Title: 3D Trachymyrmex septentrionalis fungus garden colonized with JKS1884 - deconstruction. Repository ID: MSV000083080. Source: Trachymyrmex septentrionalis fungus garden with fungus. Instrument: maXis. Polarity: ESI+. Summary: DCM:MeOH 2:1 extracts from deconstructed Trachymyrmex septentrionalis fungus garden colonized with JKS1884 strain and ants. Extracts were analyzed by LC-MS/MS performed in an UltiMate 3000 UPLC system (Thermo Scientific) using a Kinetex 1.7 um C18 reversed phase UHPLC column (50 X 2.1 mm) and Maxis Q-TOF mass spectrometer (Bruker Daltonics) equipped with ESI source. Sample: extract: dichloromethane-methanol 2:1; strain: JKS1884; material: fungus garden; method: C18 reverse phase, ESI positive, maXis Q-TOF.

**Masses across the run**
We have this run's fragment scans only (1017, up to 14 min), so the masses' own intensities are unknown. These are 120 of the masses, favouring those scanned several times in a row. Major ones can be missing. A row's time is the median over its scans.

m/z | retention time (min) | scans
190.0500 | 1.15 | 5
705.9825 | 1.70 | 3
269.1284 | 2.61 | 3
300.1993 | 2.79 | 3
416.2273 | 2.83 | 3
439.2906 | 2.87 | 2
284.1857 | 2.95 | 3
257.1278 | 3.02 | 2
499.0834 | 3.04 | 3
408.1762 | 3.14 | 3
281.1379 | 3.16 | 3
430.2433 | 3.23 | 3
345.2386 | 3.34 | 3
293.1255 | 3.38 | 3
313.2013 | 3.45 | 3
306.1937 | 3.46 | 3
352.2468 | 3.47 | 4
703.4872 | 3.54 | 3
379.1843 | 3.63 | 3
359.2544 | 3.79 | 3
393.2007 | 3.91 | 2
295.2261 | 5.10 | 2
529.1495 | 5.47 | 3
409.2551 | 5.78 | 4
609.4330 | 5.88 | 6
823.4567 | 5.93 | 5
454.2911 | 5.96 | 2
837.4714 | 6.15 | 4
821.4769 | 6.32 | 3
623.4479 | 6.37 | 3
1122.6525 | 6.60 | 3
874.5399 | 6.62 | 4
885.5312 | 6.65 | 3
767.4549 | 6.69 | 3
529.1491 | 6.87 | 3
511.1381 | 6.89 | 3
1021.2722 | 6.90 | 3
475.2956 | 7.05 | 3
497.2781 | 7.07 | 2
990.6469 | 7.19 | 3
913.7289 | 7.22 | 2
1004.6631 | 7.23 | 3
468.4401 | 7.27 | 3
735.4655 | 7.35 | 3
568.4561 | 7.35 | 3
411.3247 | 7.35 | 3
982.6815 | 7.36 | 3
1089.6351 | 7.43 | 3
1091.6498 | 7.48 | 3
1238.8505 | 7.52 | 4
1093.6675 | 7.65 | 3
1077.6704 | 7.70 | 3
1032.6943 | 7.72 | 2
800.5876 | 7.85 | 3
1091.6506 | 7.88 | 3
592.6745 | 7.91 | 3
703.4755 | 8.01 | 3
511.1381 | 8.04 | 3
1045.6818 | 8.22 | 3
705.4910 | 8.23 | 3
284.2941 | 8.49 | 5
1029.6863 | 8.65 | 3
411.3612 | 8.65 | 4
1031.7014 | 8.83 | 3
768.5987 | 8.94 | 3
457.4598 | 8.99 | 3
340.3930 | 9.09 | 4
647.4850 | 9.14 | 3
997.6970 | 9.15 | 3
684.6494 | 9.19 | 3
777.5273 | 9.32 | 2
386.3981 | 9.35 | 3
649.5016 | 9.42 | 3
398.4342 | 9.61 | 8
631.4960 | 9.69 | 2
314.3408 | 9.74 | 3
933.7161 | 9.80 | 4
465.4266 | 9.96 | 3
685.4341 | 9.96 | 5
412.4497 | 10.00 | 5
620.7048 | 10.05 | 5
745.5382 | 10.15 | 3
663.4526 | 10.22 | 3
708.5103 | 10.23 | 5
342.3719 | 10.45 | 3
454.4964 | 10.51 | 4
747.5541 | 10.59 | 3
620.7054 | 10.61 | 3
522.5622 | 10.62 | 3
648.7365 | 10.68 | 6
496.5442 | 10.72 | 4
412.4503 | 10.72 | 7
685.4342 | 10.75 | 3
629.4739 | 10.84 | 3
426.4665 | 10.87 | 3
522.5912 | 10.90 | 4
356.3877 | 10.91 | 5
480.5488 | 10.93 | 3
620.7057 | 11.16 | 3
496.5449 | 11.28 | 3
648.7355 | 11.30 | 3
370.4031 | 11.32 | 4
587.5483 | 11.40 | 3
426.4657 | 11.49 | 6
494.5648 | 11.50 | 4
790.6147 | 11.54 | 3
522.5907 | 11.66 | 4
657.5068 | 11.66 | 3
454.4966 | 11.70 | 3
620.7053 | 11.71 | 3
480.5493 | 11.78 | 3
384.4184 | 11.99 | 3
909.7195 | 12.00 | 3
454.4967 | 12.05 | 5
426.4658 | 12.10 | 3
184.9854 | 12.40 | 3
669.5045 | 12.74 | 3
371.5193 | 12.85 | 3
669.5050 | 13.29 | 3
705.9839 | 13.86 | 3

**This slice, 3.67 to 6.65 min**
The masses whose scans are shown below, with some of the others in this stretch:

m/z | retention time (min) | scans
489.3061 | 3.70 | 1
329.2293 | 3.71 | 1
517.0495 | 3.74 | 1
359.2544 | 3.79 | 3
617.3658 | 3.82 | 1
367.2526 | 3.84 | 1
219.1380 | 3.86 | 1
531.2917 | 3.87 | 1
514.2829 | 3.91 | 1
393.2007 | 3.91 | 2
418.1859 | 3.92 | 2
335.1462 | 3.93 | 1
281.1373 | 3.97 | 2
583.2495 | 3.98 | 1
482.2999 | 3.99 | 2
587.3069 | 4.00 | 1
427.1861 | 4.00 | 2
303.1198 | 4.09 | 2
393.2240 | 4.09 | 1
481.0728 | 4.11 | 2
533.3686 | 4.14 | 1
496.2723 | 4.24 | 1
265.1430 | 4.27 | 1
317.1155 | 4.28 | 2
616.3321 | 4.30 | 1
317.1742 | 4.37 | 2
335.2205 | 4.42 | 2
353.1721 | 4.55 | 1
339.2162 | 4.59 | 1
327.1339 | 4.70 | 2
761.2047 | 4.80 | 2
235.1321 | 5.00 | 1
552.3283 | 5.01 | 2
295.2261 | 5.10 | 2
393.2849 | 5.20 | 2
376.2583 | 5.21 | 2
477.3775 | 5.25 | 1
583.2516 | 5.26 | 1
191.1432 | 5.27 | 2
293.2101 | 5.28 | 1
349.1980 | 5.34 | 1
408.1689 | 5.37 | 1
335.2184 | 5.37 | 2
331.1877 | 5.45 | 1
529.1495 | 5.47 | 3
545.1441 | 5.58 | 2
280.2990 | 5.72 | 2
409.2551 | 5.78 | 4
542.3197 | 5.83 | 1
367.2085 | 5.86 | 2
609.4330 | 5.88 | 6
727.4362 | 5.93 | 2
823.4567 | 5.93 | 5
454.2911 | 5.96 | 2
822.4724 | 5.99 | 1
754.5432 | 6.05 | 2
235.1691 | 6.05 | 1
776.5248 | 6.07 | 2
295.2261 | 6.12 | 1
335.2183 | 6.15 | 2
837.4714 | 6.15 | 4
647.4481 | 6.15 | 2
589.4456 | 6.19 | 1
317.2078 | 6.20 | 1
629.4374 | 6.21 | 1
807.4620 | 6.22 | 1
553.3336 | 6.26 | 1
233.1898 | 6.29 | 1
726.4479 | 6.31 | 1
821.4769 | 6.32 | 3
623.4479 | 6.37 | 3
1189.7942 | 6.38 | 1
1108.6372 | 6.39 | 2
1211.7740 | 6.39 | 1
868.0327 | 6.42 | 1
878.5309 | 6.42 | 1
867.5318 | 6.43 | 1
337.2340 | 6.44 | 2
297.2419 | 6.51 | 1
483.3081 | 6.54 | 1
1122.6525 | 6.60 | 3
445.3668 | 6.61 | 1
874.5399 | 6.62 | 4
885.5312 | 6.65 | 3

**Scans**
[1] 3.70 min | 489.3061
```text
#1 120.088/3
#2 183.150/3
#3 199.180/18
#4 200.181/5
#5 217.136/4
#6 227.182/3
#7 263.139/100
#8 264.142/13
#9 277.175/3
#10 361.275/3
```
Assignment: C26H41N4O5+; most likely C26H40N4O5 as [M+H]+. No structure assigned. Likely class: Polypeptides.
Peak assignments:
- 263.139 C14H19N2O3+
Candidates for C26H40N4O5 [M+H]+, with the chance of each:
- 6% CCC(C)C(NC(=O)C(N)CC(C)C)C(=O)N1CCCC1C(=O)NC(Cc1ccccc1)C(=O)O (in silico)
- 4% CCC(C)C(N)C(=O)NC(C(=O)N1CCCC1C(=O)NC(Cc1ccccc1)C(=O)O)C(C)CC (in silico)
- 4% CC(C)CC(N)C(=O)NC(CC(C)C)C(=O)N1CCCC1C(=O)NC(Cc1ccccc1)C(=O)O (in silico)
- 4% CCC(C)C(N)C(=O)NC(CC(C)C)C(=O)N1CCCC1C(=O)NC(Cc1ccccc1)C(=O)O (in silico)
- 82% other

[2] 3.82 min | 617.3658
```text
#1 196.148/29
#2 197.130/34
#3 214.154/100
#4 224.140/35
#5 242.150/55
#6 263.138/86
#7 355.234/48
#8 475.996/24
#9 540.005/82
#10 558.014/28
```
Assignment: C31H49N6O7+; most likely C31H48N6O7 as [M+H]+. No structure assigned. Likely class: Polypeptides.
Peak assignments:
- 355.234 C17H31N4O4+
- 242.150 C11H20N3O3+
- 224.140 C11H18N3O2+
- 197.130 C10H17N2O2+

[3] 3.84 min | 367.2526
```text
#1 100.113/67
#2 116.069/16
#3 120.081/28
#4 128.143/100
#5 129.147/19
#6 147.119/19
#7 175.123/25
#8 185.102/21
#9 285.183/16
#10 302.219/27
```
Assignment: By mass alone: 128.143 C8H18N+, 120.081 C8H10N+.

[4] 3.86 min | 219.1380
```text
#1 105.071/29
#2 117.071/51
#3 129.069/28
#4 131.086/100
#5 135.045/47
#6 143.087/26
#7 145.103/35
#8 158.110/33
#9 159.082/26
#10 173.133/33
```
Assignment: C14H19O2+; most likely C14H18O2 as [M+H]+. No structure assigned.
Peak assignments:
- 173.133 C13H17+ loss of CH2O2
- 158.110 C12H14+•
- 135.045 C8H7O2+ loss of C6H12
- 131.086 C10H11+ loss of C4H8O2
- 129.069 C10H9+ loss of C4H10O2
- 117.071 C9H9+
- 105.071 C8H9+

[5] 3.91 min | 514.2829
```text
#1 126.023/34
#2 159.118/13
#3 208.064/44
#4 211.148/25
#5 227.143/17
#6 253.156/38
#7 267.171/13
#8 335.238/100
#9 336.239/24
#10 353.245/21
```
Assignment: C26H44NO7S+; most likely C26H43NO7S as [M+H]+. No structure assigned. Likely class: Steroids and steroid derivatives.
Peak assignments:
- 335.238 C24H31O+
- 227.143 C16H19O+
- 211.148 C16H19+
- 208.064 C7H14NO4S+
- 159.118 C12H15+
- 126.023 C2H8NO3S+
Candidates for C26H43NO7S [M+H]+, with the chance of each:
- 49% 7-oxo-taurodeoxycholate, CC(CCC(=O)NCCS(=O)(=O)O)C1CCC2C3C(=O)CC4CC(O)CCC4(C)C3CC(O)C12C
- 3% CC(CCC(=O)NCCS(=O)(=O)O)C1CCC23C4C(CC(O)C12C)C1(C)CCC(O)CC1CC43O
- 48% other

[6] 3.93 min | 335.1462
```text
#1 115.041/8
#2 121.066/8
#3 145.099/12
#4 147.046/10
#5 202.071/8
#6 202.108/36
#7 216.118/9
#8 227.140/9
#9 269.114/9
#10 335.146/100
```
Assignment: The ion is C16H24NaO6+. This ion alone may not settle the call.

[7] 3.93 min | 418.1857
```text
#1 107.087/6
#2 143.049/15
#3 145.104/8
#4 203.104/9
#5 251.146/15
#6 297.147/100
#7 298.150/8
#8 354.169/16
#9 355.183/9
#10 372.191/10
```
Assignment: Tentative composition C22H28NO7+. This scan alone may not settle the call.

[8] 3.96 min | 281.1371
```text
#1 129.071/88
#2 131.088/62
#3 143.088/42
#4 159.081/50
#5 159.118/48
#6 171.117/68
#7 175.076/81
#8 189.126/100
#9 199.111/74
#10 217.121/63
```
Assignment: Losses from the precursor: CH2O2 + H2O to 217.121. By mass alone: 171.117 C13H15+, 159.118 C12H15+, 129.071 C10H9+.

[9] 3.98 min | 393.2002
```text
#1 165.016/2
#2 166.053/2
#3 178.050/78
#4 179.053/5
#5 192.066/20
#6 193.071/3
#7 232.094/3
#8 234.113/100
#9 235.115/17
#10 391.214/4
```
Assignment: Tentative composition C20H29N2O6+.
Peak assignments:
- 234.113 C13H16NO3+
- 192.066 C10H10NO3+
- 178.050 C9H8NO3+

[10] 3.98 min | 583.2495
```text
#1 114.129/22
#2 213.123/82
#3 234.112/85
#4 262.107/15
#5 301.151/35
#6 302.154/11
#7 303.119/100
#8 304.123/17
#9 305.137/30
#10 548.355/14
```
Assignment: The ion is C30H40NaO10+. This scan alone may not settle the call.

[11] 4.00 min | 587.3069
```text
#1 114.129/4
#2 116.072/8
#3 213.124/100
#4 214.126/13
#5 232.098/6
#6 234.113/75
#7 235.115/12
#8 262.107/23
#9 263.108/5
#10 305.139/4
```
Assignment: Tentative composition C30H43N4O8+. This ion alone may not settle the call.
Peak assignments:
- 234.113 C13H16NO3+
- 232.098 C13H14NO3+
- 213.124 C10H17N2O3+

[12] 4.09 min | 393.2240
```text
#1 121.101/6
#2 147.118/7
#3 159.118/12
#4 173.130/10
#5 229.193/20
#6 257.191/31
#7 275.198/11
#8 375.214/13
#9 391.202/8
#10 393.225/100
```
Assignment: C20H34NaO6+; most likely C20H34O6 as [M+Na]+. No structure assigned.
Peak assignments:
- 393.225 precursor
- 375.214 C20H32NaO5+ loss of H2O
- 275.198 C16H28NaO2+
- 257.191 C18H25O+
- 121.101 C9H13+
Candidates for C20H34O6 [M+Na]+, with the chance of each:
- 17% grayanotoxin III, CC1(O)CC23CC(O)C4(O)C(CC(O)C4(C)C)C(C)(O)C2CCC1C3O
- 4% CC1(O)CC23CC1CCC2C(C)(O)C1CC(O)C(C)(C)C1(O)C(O)C3O
- 4% CC1(O)C2CCC3(O)CC2(CC(O)C2(O)C1CC(O)C2(C)C)CC3(C)O
- 3% CC1CCC2C(C)(CO)C(O)CCC2(C)C12CCC(CO)(CC(=O)O)O2
- 72% other

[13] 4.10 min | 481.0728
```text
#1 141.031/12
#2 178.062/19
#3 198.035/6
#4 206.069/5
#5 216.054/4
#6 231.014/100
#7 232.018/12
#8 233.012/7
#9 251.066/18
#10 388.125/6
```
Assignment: C20H21N2O8S2+; most likely C20H20N2O8S2 as [M+H]+. No structure assigned.
Peak assignments:
- 251.066 C11H11N2O5+
- 233.012 C8H9O6S+
- 178.062 C10H10O3+•
- 141.031 C5H5N2O3+
Candidates for C20H20N2O8S2 [M+H]+, with the chance of each:
- 18% Gliovirin, COc1ccc(C2SSC34CC56OC5C=CC(O)C6ON3C(=O)C2NC4=O)c(O)c1OC
- 6% COc1ccc(C2SC3NC(=O)C4(CC56OC5C=CC(O)C6ON4C3=O)S2)c(O)c1OC
- 76% other

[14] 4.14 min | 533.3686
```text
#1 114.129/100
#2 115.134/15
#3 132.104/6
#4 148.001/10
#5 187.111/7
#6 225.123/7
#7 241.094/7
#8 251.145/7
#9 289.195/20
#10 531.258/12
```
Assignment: By mass alone: 114.129 C7H16N+.

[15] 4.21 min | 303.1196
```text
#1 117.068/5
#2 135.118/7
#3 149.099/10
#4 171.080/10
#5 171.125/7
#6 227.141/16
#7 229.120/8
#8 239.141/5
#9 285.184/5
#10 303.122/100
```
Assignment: Tentative composition C15H20NaO5+.

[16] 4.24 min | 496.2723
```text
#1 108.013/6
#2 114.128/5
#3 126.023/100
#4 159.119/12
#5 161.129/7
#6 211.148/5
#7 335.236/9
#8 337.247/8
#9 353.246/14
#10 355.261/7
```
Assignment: Tentative composition C26H42NO6S+. Likely class: Steroids and steroid derivatives.
Peak assignments:
- 353.246 C24H33O2+
- 335.236 C24H31O+
- 211.148 C16H19+
- 126.023 C2H8NO3S+
- 114.128 C7H16N+

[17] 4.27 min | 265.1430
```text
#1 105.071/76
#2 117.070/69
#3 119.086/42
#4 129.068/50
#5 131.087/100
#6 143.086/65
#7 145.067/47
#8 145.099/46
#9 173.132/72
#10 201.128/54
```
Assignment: C15H21O4+; most likely C15H20O4 as [M+H]+. No structure assigned.
Peak assignments:
- 201.128 C14H17O+ loss of CH2O2 + H2O
- 143.086 C11H11+
- 131.087 C10H11+
- 119.086 C9H11+
- 117.070 C9H9+

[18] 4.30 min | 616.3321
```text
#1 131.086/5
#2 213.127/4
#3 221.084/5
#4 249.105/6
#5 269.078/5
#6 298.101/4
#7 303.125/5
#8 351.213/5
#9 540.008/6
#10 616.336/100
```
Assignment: C29H47N5NaO8+; most likely C29H47N5O8 as [M+Na]+. No structure assigned. This ion alone may not settle the call.
Peak assignments:
- 616.336 precursor
- 303.125 C18H15N4O+
- 249.105 C7H18N2NaO6+
- 221.084 C13H9N4+
- 213.127 C15H17O+
- 131.086 C10H11+

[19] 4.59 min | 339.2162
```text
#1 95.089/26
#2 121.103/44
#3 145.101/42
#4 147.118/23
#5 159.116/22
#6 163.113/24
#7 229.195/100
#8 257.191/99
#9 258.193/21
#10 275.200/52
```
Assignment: C19H31O5+; most likely C19H30O5 as [M+H]+. No structure assigned.
Peak assignments:
- 275.200 C18H27O2+ loss of CH2O2 + H2O
- 257.191 C18H25O+
- 229.195 C17H25+
- 163.113 C11H15O+
- 159.116 C12H15+
- 147.118 C11H15+
- 145.101 C11H13+

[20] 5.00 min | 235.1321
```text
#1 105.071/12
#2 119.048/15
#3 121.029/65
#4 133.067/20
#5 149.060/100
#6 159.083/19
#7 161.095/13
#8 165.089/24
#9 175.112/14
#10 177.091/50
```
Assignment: The ion is C14H19O3+.
Peak assignments:
- 177.091 C11H13O2+ loss of C3H6O
- 175.112 C12H15O+ loss of C2H4O2
- 149.060 C9H9O2+ loss of C5H10O
- 121.029 C7H5O2+
- 105.071 C8H9+

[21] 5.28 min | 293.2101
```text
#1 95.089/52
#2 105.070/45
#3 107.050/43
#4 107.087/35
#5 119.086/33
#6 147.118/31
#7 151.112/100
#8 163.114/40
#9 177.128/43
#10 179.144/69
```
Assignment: The ion is C18H29O3+.
Peak assignments:
- 179.144 C12H19O+
- 177.128 C12H17O+
- 151.112 C10H15O+
- 119.086 C9H11+
- 107.087 C8H11+
- 105.070 C8H9+

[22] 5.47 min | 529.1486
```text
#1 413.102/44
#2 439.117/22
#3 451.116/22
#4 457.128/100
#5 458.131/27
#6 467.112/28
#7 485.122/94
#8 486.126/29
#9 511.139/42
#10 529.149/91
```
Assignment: C30H25O9+; most likely C30H24O9 as [M+H]+. No structure assigned.
Peak assignments:
- 529.149 precursor
- 511.139 C30H23O8+ loss of H2O
- 485.122 C28H21O8+ loss of C2H4O
- 467.112 C28H19O7+ loss of C2H6O2
- 457.128 C27H21O7+ loss of C3H4O2
- 451.116 C28H19O6+ loss of C2H6O3
- 439.117 C27H19O6+ loss of C3H6O3
- 413.102 C25H17O6+
Candidates, with the chance of each:
- 26% Chrysoaphin-sl-1, CC1OC(C)C2OC3=CC(=O)c4c(O)c5c6c7c8c9c(c(O)c1c2c9c3c47)C(=O)CC8(O)OC6C(C)OC5C as [M+H]+
- 12% xanthoaphin, CC1OC(C)C2OC3(O)CC(=O)c4c(O)c5c6c7c8c9c(c(O)c1c2c9c3c47)C(=O)CC8(O)OC6C(C)OC5C as [M+H-H2O]+
- 62% other

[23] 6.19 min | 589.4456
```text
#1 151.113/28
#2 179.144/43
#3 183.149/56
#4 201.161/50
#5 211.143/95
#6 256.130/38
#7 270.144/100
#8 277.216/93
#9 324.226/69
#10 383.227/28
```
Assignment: The ion is C36H61O6+. This scan alone may not settle the call. Much of the strong signal is not assigned to this ion.

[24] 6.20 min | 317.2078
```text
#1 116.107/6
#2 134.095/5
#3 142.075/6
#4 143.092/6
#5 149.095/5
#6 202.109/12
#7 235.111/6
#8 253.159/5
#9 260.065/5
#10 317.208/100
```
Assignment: Tentative composition C18H30NaO3+. This scan alone may not settle the call.

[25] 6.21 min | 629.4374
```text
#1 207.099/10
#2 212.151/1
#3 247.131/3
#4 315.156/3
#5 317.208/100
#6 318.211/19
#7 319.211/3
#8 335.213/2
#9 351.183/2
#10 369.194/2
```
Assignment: Tentative composition C36H62NaO7+. This ion alone may not settle the call.
Peak assignments:
- 317.208 C18H30NaO3+
- 207.099 C10H16NaO3+

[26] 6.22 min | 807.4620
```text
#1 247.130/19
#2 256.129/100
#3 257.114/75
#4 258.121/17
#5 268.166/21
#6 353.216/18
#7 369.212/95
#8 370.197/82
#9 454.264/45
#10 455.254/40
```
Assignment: Unassigned.

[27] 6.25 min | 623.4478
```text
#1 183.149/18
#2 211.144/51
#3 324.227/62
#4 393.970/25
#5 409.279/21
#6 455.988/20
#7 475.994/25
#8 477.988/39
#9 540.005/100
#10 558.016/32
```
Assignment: Tentative composition C32H59N6O6+.

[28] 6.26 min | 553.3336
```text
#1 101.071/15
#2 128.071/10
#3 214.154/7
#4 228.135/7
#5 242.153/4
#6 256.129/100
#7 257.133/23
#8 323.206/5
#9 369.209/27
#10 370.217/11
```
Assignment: By mass alone: 128.071 C6H10NO2+, 101.071 C4H9N2O+.

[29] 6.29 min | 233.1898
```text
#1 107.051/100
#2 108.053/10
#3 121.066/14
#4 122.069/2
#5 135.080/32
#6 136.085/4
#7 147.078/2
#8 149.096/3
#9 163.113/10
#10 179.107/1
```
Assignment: Tentative composition C16H25O+. This scan alone may not settle the call. Much of the strong signal is not assigned to this ion.

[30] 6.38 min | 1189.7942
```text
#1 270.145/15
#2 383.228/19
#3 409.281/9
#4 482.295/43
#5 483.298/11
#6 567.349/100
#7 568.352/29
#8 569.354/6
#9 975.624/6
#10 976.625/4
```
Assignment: Tentative composition C59H105N12O13+. Much of the strong signal is not assigned to this ion.

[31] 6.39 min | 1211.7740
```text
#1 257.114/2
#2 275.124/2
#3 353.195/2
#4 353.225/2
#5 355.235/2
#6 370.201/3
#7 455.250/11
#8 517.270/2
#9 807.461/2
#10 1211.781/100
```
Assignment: Tentatively Trichorozin-IV, CCC(C)C(NC(=O)C(CCC(N)=O)NC(=O)C(C)(C)NC(C)=O)C(=O)NC(CC(C)C)C(=O)NC(C)(C)C(=O)N1CCCC1C(=O)NC(C(=O)NC(CC(C)C)C(=O)NC(C)(C)C(=O)N1CCCC1C(=O)NC(CO)CC(C)C)C(C)CC or a related isomer (C59H104N12O13, [M+Na]+). This ion alone may not settle the call.

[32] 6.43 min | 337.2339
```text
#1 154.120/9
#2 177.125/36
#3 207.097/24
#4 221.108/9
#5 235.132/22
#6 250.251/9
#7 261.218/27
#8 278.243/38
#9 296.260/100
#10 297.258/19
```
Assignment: Tentative composition C18H34NaO4+. This scan alone may not settle the call. Much of the strong signal is not assigned to this ion.

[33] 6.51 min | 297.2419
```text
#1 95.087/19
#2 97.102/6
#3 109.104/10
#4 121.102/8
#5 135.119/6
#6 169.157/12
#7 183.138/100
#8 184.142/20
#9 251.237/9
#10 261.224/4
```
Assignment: Tentative composition C18H33O3+. This scan alone may not settle the call.
Peak assignments:
- 251.237 C17H31O+ loss of CH2O2
- 183.138 C11H19O2+
- 121.102 C9H13+
- 97.102 C7H13+

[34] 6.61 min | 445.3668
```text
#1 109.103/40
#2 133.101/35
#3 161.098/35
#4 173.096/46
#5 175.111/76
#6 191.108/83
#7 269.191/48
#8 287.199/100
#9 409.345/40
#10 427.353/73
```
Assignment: Tentative composition C27H50NaO3+. This ion alone may not settle the call.

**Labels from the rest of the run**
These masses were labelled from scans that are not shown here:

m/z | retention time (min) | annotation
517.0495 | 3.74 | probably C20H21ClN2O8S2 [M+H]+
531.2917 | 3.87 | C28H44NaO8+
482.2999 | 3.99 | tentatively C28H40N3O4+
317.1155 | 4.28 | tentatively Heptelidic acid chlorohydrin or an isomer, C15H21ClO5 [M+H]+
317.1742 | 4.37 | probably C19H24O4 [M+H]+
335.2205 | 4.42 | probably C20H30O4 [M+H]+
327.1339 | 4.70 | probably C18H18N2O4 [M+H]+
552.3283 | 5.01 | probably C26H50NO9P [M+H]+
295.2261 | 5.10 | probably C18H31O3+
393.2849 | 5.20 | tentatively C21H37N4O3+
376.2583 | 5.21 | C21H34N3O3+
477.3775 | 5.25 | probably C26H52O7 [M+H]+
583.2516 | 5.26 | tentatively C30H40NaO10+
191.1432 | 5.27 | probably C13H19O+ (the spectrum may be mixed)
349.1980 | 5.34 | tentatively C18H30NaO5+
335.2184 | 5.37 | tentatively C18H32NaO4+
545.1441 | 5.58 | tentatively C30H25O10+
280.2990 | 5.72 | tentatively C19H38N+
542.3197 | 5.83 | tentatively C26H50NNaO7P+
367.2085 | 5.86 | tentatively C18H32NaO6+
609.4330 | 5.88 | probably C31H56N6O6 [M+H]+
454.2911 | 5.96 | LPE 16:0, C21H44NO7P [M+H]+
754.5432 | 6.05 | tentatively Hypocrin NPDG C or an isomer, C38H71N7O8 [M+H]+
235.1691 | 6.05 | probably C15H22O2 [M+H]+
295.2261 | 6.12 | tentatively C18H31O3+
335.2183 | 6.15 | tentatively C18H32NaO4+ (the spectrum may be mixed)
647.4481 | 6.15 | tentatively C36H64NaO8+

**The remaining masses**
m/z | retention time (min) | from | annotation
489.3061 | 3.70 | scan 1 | probably C26H40N4O5 [M+H]+
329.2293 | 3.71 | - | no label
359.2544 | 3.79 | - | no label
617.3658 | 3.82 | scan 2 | probably C31H48N6O7 [M+H]+
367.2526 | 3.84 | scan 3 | no label
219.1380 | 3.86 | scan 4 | probably C14H18O2 [M+H]+
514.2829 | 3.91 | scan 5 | probably C26H43NO7S [M+H]+
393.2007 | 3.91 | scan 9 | tentatively C20H29N2O6+
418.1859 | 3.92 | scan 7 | tentatively C22H28NO7+
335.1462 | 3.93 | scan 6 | probably C16H24NaO6+
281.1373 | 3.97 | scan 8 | no label
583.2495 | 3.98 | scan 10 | probably C30H40NaO10+
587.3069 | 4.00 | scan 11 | tentatively C30H43N4O8+
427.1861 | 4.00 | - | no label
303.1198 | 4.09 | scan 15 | tentatively C15H20NaO5+
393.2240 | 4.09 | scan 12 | probably C20H34O6 [M+Na]+
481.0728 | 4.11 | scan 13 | probably C20H20N2O8S2 [M+H]+
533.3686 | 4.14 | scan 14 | no label
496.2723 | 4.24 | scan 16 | tentatively C26H42NO6S+
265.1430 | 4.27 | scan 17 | probably C15H20O4 [M+H]+
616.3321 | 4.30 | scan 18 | probably C29H47N5O8 [M+Na]+
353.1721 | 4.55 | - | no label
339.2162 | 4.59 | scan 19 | probably C19H30O5 [M+H]+
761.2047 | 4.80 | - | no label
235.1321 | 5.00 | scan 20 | C14H19O3+
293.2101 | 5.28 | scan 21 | C18H29O3+
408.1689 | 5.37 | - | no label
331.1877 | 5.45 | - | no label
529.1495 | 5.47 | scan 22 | probably C30H24O9 [M+H]+
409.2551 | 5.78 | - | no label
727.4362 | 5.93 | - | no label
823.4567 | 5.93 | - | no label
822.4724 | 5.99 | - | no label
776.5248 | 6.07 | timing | probably [M+Na]+ of the molecule that gives 754.5432 (tentatively Hypocrin NPDG C or an isomer)
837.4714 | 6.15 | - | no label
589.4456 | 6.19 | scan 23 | probably C36H61O6+ (the spectrum may be mixed)
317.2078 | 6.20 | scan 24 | tentatively C18H30NaO3+
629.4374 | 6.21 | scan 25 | tentatively C36H62NaO7+
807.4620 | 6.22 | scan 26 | no label
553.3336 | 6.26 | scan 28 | no label
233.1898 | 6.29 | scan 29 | tentatively C16H25O+ (the spectrum may be mixed)
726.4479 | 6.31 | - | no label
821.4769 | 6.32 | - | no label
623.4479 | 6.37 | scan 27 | tentatively C32H59N6O6+
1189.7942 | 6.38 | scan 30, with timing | probably [M+H]+ of the molecule that gives 1211.7740 (tentatively Trichorozin-IV or an isomer)
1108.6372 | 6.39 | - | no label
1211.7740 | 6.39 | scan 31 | tentatively Trichorozin-IV or an isomer, C59H104N12O13 [M+Na]+
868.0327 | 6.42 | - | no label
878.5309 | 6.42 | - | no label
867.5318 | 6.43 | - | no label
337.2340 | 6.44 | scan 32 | tentatively C18H34NaO4+ (the spectrum may be mixed)
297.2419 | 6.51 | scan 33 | tentatively C18H33O3+
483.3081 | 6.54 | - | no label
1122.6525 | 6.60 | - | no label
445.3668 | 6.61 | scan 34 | tentatively C27H50NaO3+
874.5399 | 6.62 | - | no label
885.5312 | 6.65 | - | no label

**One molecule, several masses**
- At 6.05 min, 2 masses probably come from one molecule, tentatively Hypocrin NPDG C or an isomer (C38H71N7O8): 754.5432 [M+H]+ and 776.5248 [M+Na]+.
- At 6.39 min, 2 masses probably come from one molecule, tentatively Trichorozin-IV or an isomer (C59H104N12O13): 1211.7740 [M+Na]+ and 1189.7942 [M+H]+.